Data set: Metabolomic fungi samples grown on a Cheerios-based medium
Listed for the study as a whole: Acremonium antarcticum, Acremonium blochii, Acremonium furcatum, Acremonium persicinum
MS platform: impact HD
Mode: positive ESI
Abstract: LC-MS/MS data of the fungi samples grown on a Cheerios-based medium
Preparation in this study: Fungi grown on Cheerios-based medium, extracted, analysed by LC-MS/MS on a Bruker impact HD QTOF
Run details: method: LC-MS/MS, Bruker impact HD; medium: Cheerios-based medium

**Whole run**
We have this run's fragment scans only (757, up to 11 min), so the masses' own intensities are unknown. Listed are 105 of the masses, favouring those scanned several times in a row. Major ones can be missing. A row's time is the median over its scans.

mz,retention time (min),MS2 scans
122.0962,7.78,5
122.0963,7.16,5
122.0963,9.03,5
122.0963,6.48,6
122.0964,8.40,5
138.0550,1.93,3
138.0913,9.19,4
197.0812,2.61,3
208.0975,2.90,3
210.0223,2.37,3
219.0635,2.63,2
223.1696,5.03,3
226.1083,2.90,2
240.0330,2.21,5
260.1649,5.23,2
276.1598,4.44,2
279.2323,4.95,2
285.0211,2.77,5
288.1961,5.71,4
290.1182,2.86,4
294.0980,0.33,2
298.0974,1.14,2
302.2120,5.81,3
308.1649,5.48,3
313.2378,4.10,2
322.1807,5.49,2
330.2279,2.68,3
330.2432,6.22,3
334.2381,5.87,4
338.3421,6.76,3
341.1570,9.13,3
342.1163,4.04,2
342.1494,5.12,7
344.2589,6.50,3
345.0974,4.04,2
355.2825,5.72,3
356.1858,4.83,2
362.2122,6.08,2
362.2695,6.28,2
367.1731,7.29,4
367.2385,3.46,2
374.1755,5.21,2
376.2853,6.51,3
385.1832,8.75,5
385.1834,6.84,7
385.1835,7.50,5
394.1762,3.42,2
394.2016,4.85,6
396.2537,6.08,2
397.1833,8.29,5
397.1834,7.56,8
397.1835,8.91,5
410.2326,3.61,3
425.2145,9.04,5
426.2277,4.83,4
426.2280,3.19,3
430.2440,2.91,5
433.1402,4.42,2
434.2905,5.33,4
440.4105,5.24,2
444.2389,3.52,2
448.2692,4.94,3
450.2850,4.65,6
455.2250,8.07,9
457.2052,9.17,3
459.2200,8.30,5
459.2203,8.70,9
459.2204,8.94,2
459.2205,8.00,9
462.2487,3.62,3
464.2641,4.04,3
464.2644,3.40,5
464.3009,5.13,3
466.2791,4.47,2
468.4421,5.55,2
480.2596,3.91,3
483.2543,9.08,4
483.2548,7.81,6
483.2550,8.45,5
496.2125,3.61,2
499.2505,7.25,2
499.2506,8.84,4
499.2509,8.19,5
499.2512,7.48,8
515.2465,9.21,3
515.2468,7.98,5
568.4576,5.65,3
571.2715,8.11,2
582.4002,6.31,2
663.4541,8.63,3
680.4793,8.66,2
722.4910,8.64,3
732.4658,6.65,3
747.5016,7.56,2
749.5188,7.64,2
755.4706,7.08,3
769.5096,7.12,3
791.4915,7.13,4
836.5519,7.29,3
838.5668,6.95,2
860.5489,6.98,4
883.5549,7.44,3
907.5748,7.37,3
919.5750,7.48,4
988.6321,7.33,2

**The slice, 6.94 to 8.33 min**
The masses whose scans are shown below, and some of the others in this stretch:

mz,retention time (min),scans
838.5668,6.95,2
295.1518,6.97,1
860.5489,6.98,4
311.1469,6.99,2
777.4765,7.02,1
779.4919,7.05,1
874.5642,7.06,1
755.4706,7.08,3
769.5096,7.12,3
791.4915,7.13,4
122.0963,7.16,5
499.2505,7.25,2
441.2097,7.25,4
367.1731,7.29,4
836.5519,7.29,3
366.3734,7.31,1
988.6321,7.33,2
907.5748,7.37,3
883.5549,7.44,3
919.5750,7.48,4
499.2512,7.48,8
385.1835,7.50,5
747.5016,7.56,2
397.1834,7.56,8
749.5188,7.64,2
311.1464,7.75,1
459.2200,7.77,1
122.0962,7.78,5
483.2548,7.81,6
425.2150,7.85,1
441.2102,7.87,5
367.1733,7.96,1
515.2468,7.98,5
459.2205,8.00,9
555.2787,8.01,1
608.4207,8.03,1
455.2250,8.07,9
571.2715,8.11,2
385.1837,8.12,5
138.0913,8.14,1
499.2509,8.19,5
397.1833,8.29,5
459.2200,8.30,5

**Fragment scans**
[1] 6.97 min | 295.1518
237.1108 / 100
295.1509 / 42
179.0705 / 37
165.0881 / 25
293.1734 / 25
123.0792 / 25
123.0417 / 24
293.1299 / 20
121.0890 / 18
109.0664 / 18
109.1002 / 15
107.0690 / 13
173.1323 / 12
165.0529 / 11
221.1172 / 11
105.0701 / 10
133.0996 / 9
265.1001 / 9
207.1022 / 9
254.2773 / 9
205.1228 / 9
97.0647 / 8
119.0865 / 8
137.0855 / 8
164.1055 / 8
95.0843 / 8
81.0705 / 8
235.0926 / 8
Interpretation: Best ion formula, uncertain: C14H24NaO5+. Confidence 0.59.
Assigned peaks: 81.0705 C6H9+ | 97.0647 C6H9O+ | 105.0701 C8H9+ | 119.0865 C9H11+ | 165.0529 C7H10NaO3+ | 165.0881 C8H14NaO2+ | 173.1323 C13H17+ | 205.1228 C13H17O2+ | 207.1022 C12H15O3+ | 221.1172 C13H17O3+ | 237.1108 C11H18NaO4+ (loss of C3H6O) | 295.1509 C14H24NaO5+ precursor

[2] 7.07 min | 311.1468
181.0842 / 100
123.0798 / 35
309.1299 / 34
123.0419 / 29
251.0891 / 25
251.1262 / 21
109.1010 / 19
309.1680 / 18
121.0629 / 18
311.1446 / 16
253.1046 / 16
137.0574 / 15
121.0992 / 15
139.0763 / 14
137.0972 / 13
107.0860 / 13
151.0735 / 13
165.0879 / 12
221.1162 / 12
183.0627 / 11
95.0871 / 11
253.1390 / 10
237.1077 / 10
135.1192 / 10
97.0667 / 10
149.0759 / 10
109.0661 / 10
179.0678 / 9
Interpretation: Best ion formula, uncertain: C14H24NaO6+. Confidence 0.83.
Assigned peaks: 107.0860 C8H11+ | 109.1010 C8H13+ | 121.0629 C6H10NaO+ | 137.0574 C6H10NaO2+ | 139.0763 C8H11O2+ | 151.0735 C7H12NaO2+ | 165.0879 C8H14NaO2+ | 179.0678 C8H12NaO3+ | 181.0842 C8H14NaO3+ | 183.0627 C7H12NaO4+ | 251.0891 C11H16NaO5+ (loss of C3H8O) | 251.1262 C12H20NaO4+ (loss of C2H4O2) | 253.1046 C11H18NaO5+ (loss of C3H6O) | 311.1446 C14H24NaO6+ precursor

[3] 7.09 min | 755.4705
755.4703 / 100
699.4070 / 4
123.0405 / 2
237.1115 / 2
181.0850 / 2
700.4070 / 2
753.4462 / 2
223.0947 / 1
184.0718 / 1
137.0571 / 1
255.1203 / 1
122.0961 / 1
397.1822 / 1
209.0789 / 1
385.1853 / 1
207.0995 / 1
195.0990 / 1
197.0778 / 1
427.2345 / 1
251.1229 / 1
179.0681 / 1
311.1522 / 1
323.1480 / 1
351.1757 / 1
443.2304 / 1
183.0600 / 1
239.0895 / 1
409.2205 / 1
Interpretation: Mass differences fit C4H8 to 699.4070. Small ions: 122.0961 C8H12N+.

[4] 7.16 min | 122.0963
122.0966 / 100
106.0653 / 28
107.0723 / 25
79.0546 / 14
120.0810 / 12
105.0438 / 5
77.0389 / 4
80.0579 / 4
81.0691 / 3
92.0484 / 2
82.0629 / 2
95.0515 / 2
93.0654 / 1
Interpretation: Likely formula C8H11N ([M+H]+, ion C8H12N+). Confidence 0.89.
Assigned peaks: 77.0389 C6H5+ (loss of C2H7N) | 79.0546 C6H7+ (loss of C2H5N) | 81.0691 C6H9+ (loss of C2H3N) | 106.0653 C7H8N+ (loss of CH4) | 107.0723 C7H9N+• | 122.0966 C8H12N+ precursor
Possible structures for C8H11N [M+H]+ (probability): 0.21 2,4,6-Trimethylpyridine, Cc1cc(C)nc(C)c1 | 0.04 3,5-Xylidine, Cc1cc(C)cc(N)c1 | 0.03 2,3-Xylidine, Cc1cccc(N)c1C | 0.03 2,4-Dimethylaniline, Cc1ccc(N)c(C)c1 | 0.69 something else

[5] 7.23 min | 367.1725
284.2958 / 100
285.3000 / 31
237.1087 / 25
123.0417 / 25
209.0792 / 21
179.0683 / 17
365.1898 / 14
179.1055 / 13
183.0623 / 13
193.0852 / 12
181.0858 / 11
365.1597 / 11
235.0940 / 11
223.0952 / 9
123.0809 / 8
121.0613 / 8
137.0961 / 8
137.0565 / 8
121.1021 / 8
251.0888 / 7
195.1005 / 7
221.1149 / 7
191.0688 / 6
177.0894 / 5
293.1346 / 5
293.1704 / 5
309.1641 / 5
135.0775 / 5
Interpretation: Best ion formula, uncertain: C17H28NaO7+. This spectrum alone may not be enough to confirm it.

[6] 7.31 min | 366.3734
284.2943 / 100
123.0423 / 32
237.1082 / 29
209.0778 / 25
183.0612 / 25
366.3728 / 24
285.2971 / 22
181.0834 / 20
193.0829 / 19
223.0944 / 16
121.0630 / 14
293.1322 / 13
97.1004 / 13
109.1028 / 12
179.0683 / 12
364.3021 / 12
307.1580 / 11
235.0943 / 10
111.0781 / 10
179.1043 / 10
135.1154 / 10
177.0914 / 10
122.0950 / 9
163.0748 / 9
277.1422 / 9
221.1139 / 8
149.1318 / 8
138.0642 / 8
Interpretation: A weak lead: FA 24:1 amide, C24H47NO, [M+H]+. Some main peaks are unassigned, so the spectrum may be mixed.

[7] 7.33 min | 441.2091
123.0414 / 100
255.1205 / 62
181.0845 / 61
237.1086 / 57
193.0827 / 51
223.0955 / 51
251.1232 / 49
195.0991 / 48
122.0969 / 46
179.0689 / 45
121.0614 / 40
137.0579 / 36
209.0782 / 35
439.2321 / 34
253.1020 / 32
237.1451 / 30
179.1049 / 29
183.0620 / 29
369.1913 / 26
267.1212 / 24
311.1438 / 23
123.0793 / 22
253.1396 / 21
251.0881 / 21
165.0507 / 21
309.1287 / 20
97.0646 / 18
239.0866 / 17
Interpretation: Likely formula C20H34O9 ([M+Na]+, ion C20H34NaO9+). A better scan would help confirm this. Confidence 0.78.
Assigned peaks: 97.0646 C6H9O+ | 137.0579 C6H10NaO2+ | 179.0689 C8H12NaO3+ | 179.1049 C9H16NaO2+ | 181.0845 C8H14NaO3+ | 183.0620 C7H12NaO4+ | 195.0991 C9H16NaO3+ | 209.0782 C9H14NaO4+ | 251.0881 C11H16NaO5+ | 255.1205 C11H20NaO5+ | 267.1212 C12H20NaO5+ | 369.1913 C19H29O7+

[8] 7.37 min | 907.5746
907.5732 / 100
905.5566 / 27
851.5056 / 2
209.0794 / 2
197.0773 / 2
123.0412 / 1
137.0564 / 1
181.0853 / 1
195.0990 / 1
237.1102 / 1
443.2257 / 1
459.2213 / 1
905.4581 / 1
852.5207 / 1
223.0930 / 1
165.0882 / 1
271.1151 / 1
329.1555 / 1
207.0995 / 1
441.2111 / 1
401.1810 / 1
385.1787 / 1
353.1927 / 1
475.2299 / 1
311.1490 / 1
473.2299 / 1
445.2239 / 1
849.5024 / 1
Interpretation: Best ion formula, uncertain: C48H84NaO14+. A better scan would help confirm this.

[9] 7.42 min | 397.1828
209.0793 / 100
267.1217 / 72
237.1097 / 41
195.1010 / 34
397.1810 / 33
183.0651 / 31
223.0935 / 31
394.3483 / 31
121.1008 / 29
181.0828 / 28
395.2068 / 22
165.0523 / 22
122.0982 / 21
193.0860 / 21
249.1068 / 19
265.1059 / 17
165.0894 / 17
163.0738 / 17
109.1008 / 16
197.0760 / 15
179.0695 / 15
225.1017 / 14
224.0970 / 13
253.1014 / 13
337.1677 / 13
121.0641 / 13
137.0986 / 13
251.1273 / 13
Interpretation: Likely formula C18H30O8 ([M+Na]+, ion C18H30NaO8+). A better scan would help confirm this. Confidence 0.82.
Assigned peaks: 109.1008 C8H13+ | 121.0641 C8H9O+ | 121.1008 C9H13+ | 163.0738 C8H12NaO2+ | 165.0523 C7H10NaO3+ | 165.0894 C8H14NaO2+ | 179.0695 C10H11O3+ | 181.0828 C8H14NaO3+ | 183.0651 C9H11O4+ | 193.0860 C11H13O3+ | 195.1010 C11H15O3+ | 209.0793 C9H14NaO4+ | 223.0935 C10H16NaO4+ | 237.1097 C11H18NaO4+ | 251.1273 C14H19O4+ | 265.1059 C12H18NaO5+ | 397.1810 C18H30NaO8+ precursor

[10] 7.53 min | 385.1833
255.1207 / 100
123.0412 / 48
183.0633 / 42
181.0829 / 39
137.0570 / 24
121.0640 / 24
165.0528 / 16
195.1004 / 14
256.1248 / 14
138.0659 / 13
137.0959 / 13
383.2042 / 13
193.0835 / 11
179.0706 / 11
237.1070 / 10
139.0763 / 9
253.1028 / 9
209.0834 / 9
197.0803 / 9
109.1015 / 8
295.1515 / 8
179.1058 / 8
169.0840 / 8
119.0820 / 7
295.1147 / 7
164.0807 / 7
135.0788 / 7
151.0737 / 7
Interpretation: Best ion formula, uncertain: C17H30NaO8+. Confidence 0.60.
Assigned peaks: 109.1015 C8H13+ | 121.0640 C8H9O+ | 135.0788 C7H12NaO+ | 137.0570 C6H10NaO2+ | 137.0959 C9H13O+ | 139.0763 C8H11O2+ | 151.0737 C7H12NaO2+ | 165.0528 C7H10NaO3+ | 169.0840 C7H14NaO3+ | 179.0706 C10H11O3+ | 181.0829 C8H14NaO3+ | 183.0633 C7H12NaO4+ | 193.0835 C9H14NaO3+ | 197.0803 C10H13O4+ | 255.1207 C11H20NaO5+ | 295.1147 C13H20NaO6+ (loss of C4H10O2) | 295.1515 C14H24NaO5+ (loss of C3H6O3)

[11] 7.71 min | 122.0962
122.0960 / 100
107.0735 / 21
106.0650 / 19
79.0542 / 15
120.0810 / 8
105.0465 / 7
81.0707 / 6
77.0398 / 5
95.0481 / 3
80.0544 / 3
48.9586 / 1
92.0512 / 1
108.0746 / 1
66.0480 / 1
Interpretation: Likely formula C8H11N ([M+H]+, ion C8H12N+). Confidence 0.89.
Assigned peaks: 79.0542 C6H7+ (loss of C2H5N) | 81.0707 C6H9+ (loss of C2H3N) | 106.0650 C7H8N+ (loss of CH4) | 107.0735 C7H9N+• | 122.0960 C8H12N+ precursor
Possible structures for C8H11N [M+H]+ (probability): 0.21 2,4,6-Trimethylpyridine, Cc1cc(C)nc(C)c1 | 0.04 3,5-Xylidine, Cc1cc(C)cc(N)c1 | 0.03 2,3-Xylidine, Cc1cccc(N)c1C | 0.03 2,4-Dimethylaniline, Cc1ccc(N)c(C)c1 | 0.69 something else

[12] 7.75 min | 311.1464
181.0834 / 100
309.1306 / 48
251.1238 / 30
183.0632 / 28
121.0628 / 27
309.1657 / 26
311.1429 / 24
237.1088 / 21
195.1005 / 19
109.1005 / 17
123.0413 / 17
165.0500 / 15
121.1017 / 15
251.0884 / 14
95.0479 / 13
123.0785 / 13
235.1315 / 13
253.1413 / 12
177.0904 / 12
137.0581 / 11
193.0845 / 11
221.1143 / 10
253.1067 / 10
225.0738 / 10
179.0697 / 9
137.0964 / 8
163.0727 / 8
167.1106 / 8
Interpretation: Best ion formula, uncertain: C14H24NaO6+. This spectrum alone may not be enough to confirm it. Confidence 0.63.
Assigned peaks: 109.1005 C8H13+ | 121.0628 C6H10NaO+ | 121.1017 C9H13+ | 137.0581 C6H10NaO2+ | 137.0964 C9H13O+ | 163.0727 C8H12NaO2+ | 177.0904 C11H13O2+ | 181.0834 C8H14NaO3+ | 183.0632 C7H12NaO4+ | 193.0845 C9H14NaO3+ | 221.1143 C11H18NaO3+ (loss of C3H6O3) | 225.0738 C9H14NaO5+ (loss of C5H10O) | 235.1315 C12H20NaO3+ (loss of C2H4O3) | 237.1088 C11H18NaO4+ (loss of C3H6O2) | 251.0884 C11H16NaO5+ (loss of C3H8O) | 253.1413 C12H22NaO4+ (loss of C2H2O2)

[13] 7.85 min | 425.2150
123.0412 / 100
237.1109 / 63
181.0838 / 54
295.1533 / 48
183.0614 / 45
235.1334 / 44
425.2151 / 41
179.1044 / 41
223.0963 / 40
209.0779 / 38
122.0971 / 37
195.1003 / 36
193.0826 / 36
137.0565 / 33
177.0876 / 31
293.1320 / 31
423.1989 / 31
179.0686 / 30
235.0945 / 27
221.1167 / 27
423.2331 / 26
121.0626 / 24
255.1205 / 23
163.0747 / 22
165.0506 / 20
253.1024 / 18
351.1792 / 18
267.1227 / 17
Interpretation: Likely formula C20H34O8 ([M+Na]+, ion C20H34NaO8+). Confidence 0.88.
Assigned peaks: 121.0626 C6H10NaO+ | 137.0565 C6H10NaO2+ | 163.0747 C10H11O2+ | 179.0686 C8H12NaO3+ | 179.1044 C9H16NaO2+ | 181.0838 C8H14NaO3+ | 195.1003 C9H16NaO3+ | 209.0779 C9H14NaO4+ | 221.1167 C13H17O3+ | 223.0963 C12H15O4+ | 235.0945 C11H16NaO4+ | 235.1334 C14H19O3+ | 237.1109 C11H18NaO4+ | 255.1205 C11H20NaO5+ | 267.1227 C14H19O5+ | 295.1533 C16H23O5+ | 425.2151 C20H34NaO8+ precursor

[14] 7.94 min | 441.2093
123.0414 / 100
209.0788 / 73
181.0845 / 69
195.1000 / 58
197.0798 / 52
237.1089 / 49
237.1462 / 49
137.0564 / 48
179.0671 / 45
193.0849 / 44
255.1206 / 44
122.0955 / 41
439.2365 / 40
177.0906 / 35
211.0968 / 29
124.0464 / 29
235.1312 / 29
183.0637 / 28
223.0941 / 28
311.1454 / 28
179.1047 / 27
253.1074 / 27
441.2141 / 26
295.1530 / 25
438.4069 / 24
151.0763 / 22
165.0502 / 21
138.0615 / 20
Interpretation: Likely formula C20H34O9 ([M+Na]+, ion C20H34NaO9+). A better scan would help confirm this. Confidence 0.81.
Assigned peaks: 137.0564 C6H10NaO2+ | 151.0763 C9H11O2+ | 177.0906 C11H13O2+ | 179.0671 C8H12NaO3+ | 179.1047 C9H16NaO2+ | 181.0845 C8H14NaO3+ | 183.0637 C7H12NaO4+ | 195.1000 C9H16NaO3+ | 209.0788 C9H14NaO4+ | 211.0968 C11H15O4+ | 223.0941 C10H16NaO4+ | 235.1312 C12H20NaO3+ | 237.1089 C11H18NaO4+ | 237.1462 C12H22NaO3+ | 253.1074 C13H17O5+ | 255.1206 C11H20NaO5+ | 295.1530 C14H24NaO5+ | 311.1454 C14H24NaO6+ | 441.2141 C20H34NaO9+ precursor

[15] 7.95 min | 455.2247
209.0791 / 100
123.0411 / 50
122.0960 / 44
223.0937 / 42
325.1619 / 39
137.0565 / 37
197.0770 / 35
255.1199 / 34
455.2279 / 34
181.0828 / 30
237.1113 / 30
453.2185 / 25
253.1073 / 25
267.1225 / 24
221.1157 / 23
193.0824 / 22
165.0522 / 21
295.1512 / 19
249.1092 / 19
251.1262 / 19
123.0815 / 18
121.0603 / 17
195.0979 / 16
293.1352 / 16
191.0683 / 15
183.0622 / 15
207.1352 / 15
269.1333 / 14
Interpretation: Likely formula C21H36O9 ([M+Na]+, ion C21H36NaO9+). A better scan would help confirm this. Confidence 0.76.
Assigned peaks: 137.0565 C6H10NaO2+ | 165.0522 C7H10NaO3+ | 181.0828 C8H14NaO3+ | 183.0622 C7H12NaO4+ | 191.0683 C9H12NaO3+ | 207.1352 C11H20NaO2+ | 209.0791 C9H14NaO4+ | 221.1157 C11H18NaO3+ | 223.0937 C10H16NaO4+ | 237.1113 C13H17O4+ | 249.1092 C12H18NaO4+ | 251.1262 C12H20NaO4+ | 253.1073 C13H17O5+ | 255.1199 C11H20NaO5+ | 267.1225 C14H19O5+ | 293.1352 C14H22NaO5+ | 295.1512 C14H24NaO5+ | 325.1619 C15H26NaO6+ | 455.2279 C21H36NaO9+ precursor

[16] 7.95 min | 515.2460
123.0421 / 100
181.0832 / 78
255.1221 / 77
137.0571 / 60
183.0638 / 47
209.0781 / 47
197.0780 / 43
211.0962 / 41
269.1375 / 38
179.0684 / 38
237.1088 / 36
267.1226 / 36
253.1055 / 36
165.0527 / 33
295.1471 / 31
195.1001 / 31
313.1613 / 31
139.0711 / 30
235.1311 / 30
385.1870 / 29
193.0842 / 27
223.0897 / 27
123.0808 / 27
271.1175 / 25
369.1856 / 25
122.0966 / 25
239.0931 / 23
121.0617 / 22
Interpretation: Best ion formula, uncertain: C23H40NaO11+. A better scan would help confirm this. Confidence 0.75.
Assigned peaks: 121.0617 C6H10NaO+ | 137.0571 C6H10NaO2+ | 165.0527 C7H10NaO3+ | 179.0684 C8H12NaO3+ | 181.0832 C8H14NaO3+ | 183.0638 C7H12NaO4+ | 193.0842 C9H14NaO3+ | 195.1001 C9H16NaO3+ | 197.0780 C8H14NaO4+ | 209.0781 C9H14NaO4+ | 211.0962 C11H15O4+ | 235.1311 C12H20NaO3+ | 253.1055 C11H18NaO5+ | 255.1221 C13H19O5+ | 267.1226 C14H19O5+ | 269.1375 C14H21O5+ | 271.1175 C13H19O6+ | 313.1613 C14H26NaO6+ | 385.1870 C19H29O8+

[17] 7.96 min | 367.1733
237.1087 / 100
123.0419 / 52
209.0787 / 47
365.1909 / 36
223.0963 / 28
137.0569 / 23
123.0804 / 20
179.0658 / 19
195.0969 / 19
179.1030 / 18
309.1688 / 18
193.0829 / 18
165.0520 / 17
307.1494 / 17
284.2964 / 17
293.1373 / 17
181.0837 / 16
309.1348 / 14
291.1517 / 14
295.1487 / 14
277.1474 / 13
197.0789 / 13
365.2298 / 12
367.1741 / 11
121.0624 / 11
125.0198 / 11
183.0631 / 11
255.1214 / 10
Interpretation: Best ion formula, uncertain: C17H28NaO7+. This spectrum alone may not be enough to confirm it. Confidence 0.69.
Assigned peaks: 121.0624 C6H10NaO+ | 137.0569 C6H10NaO2+ | 165.0520 C7H10NaO3+ | 181.0837 C8H14NaO3+ | 183.0631 C7H12NaO4+ | 193.0829 C9H14NaO3+ | 197.0789 C8H14NaO4+ | 209.0787 C9H14NaO4+ | 223.0963 C12H15O4+ | 255.1214 C11H20NaO5+ | 367.1741 C17H28NaO7+ precursor

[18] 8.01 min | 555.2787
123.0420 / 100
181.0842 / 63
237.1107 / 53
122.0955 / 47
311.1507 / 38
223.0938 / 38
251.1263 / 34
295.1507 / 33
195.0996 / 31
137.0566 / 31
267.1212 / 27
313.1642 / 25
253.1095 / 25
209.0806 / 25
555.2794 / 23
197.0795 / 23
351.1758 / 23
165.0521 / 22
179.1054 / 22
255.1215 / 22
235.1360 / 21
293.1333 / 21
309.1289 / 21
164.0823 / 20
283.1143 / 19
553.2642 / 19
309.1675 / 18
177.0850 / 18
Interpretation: Best ion formula, uncertain: C26H44NaO11+. A better scan would help confirm this. Confidence 0.63.
Assigned peaks: 137.0566 C6H10NaO2+ | 165.0521 C7H10NaO3+ | 179.1054 C9H16NaO2+ | 181.0842 C8H14NaO3+ | 195.0996 C9H16NaO3+ | 197.0795 C8H14NaO4+ | 209.0806 C11H13O4+ | 223.0938 C10H16NaO4+ | 237.1107 C11H18NaO4+ | 251.1263 C12H20NaO4+ | 255.1215 C11H20NaO5+ | 267.1212 C12H20NaO5+ | 283.1143 C12H20NaO6+ | 293.1333 C23H17+ | 295.1507 C14H24NaO5+ | 309.1675 C15H26NaO5+ | 311.1507 C16H23O6+ | 313.1642 C16H25O6+ | 555.2794 C26H44NaO11+ precursor

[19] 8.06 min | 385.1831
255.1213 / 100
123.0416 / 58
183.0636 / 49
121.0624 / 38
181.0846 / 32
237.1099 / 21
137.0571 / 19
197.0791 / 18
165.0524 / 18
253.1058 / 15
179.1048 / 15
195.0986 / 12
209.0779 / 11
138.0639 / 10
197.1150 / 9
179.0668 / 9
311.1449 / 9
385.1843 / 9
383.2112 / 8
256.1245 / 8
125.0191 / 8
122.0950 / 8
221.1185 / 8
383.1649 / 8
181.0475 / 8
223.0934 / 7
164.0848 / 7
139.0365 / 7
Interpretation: Best ion formula, uncertain: C17H30NaO8+. Confidence 0.60.
Assigned peaks: 121.0624 C6H10NaO+ | 137.0571 C6H10NaO2+ | 139.0365 C5H8NaO3+ | 165.0524 C7H10NaO3+ | 179.1048 C9H16NaO2+ | 181.0475 C7H10NaO4+ | 181.0846 C8H14NaO3+ | 183.0636 C7H12NaO4+ | 195.0986 C9H16NaO3+ | 197.0791 C8H14NaO4+ | 197.1150 C9H18NaO3+ | 209.0779 C9H14NaO4+ | 223.0934 C10H16NaO4+ | 237.1099 C11H18NaO4+ | 253.1058 C11H18NaO5+ | 255.1213 C11H20NaO5+ | 385.1843 C17H30NaO8+ precursor

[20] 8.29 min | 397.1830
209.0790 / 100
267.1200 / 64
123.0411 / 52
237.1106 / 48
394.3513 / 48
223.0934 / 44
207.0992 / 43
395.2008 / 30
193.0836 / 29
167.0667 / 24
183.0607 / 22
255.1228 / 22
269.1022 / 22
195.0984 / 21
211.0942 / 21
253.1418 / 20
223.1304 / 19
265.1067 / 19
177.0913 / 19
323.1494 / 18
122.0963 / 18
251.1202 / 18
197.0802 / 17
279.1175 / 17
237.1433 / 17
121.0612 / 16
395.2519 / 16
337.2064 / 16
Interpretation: Likely formula C18H30O8 ([M+Na]+, ion C18H30NaO8+). A better scan would help confirm this. Confidence 0.83.
Assigned peaks: 177.0913 C11H13O2+ | 193.0836 C9H14NaO3+ | 195.0984 C9H16NaO3+ | 197.0802 C10H13O4+ | 207.0992 C10H16NaO3+ | 209.0790 C9H14NaO4+ | 211.0942 C9H16NaO4+ | 223.0934 C10H16NaO4+ | 223.1304 C11H20NaO3+ | 237.1106 C11H18NaO4+ | 253.1418 C12H22NaO4+ | 255.1228 C13H19O5+ | 267.1200 C12H20NaO5+ | 269.1022 C13H17O6+ | 323.1494 C17H23O6+

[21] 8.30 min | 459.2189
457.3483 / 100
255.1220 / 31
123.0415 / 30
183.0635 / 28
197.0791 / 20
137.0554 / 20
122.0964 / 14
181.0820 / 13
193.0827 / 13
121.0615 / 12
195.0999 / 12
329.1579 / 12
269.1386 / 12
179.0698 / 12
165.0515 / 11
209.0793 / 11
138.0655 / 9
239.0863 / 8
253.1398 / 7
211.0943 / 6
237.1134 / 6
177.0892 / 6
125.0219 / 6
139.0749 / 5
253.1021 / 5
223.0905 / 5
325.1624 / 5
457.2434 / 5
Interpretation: Likely magnesium adduct ion: MgC16H38N3O8Cl+. Confidence 0.85.

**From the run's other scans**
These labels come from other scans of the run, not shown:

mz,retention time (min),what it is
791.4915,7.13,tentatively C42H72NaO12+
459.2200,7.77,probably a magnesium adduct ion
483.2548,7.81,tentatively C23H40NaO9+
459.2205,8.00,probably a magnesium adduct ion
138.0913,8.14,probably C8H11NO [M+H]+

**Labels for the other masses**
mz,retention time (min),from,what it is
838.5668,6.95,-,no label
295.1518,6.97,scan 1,tentatively C14H24NaO5+
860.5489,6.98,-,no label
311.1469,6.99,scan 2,tentatively C14H24NaO6+
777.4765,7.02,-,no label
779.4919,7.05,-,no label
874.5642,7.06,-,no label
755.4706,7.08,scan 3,no label
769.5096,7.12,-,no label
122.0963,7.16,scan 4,probably C8H11N [M+H]+
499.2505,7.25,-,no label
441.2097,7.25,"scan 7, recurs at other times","probably C20H34O9 [M+Na]+ (perhaps background, or a peak's tail)"
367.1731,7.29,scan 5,tentatively C17H28NaO7+
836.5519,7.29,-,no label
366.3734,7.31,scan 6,"tentatively FA 24:1 amide, C24H47NO [M+H]+ (the spectrum may be mixed), usually a lab contaminant"
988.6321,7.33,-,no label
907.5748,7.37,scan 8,tentatively C48H84NaO14+
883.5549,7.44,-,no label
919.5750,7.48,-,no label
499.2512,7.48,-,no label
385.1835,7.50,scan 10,tentatively C17H30NaO8+
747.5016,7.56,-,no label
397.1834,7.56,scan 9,probably C18H30O8 [M+Na]+
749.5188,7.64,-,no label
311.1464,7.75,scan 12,tentatively C14H24NaO6+
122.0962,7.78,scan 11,probably C8H11N [M+H]+
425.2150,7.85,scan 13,probably C20H34O8 [M+Na]+
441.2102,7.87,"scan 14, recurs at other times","probably C20H34O9 [M+Na]+ (perhaps background, or a peak's tail)"
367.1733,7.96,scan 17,tentatively C17H28NaO7+
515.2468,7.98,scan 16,tentatively C23H40NaO11+
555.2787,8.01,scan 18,tentatively C26H44NaO11+
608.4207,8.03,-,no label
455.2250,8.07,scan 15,probably C21H36O9 [M+Na]+
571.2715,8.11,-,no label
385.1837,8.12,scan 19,tentatively C17H30NaO8+
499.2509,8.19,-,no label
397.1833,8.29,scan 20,probably C18H30O8 [M+Na]+
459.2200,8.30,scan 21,probably a magnesium adduct ion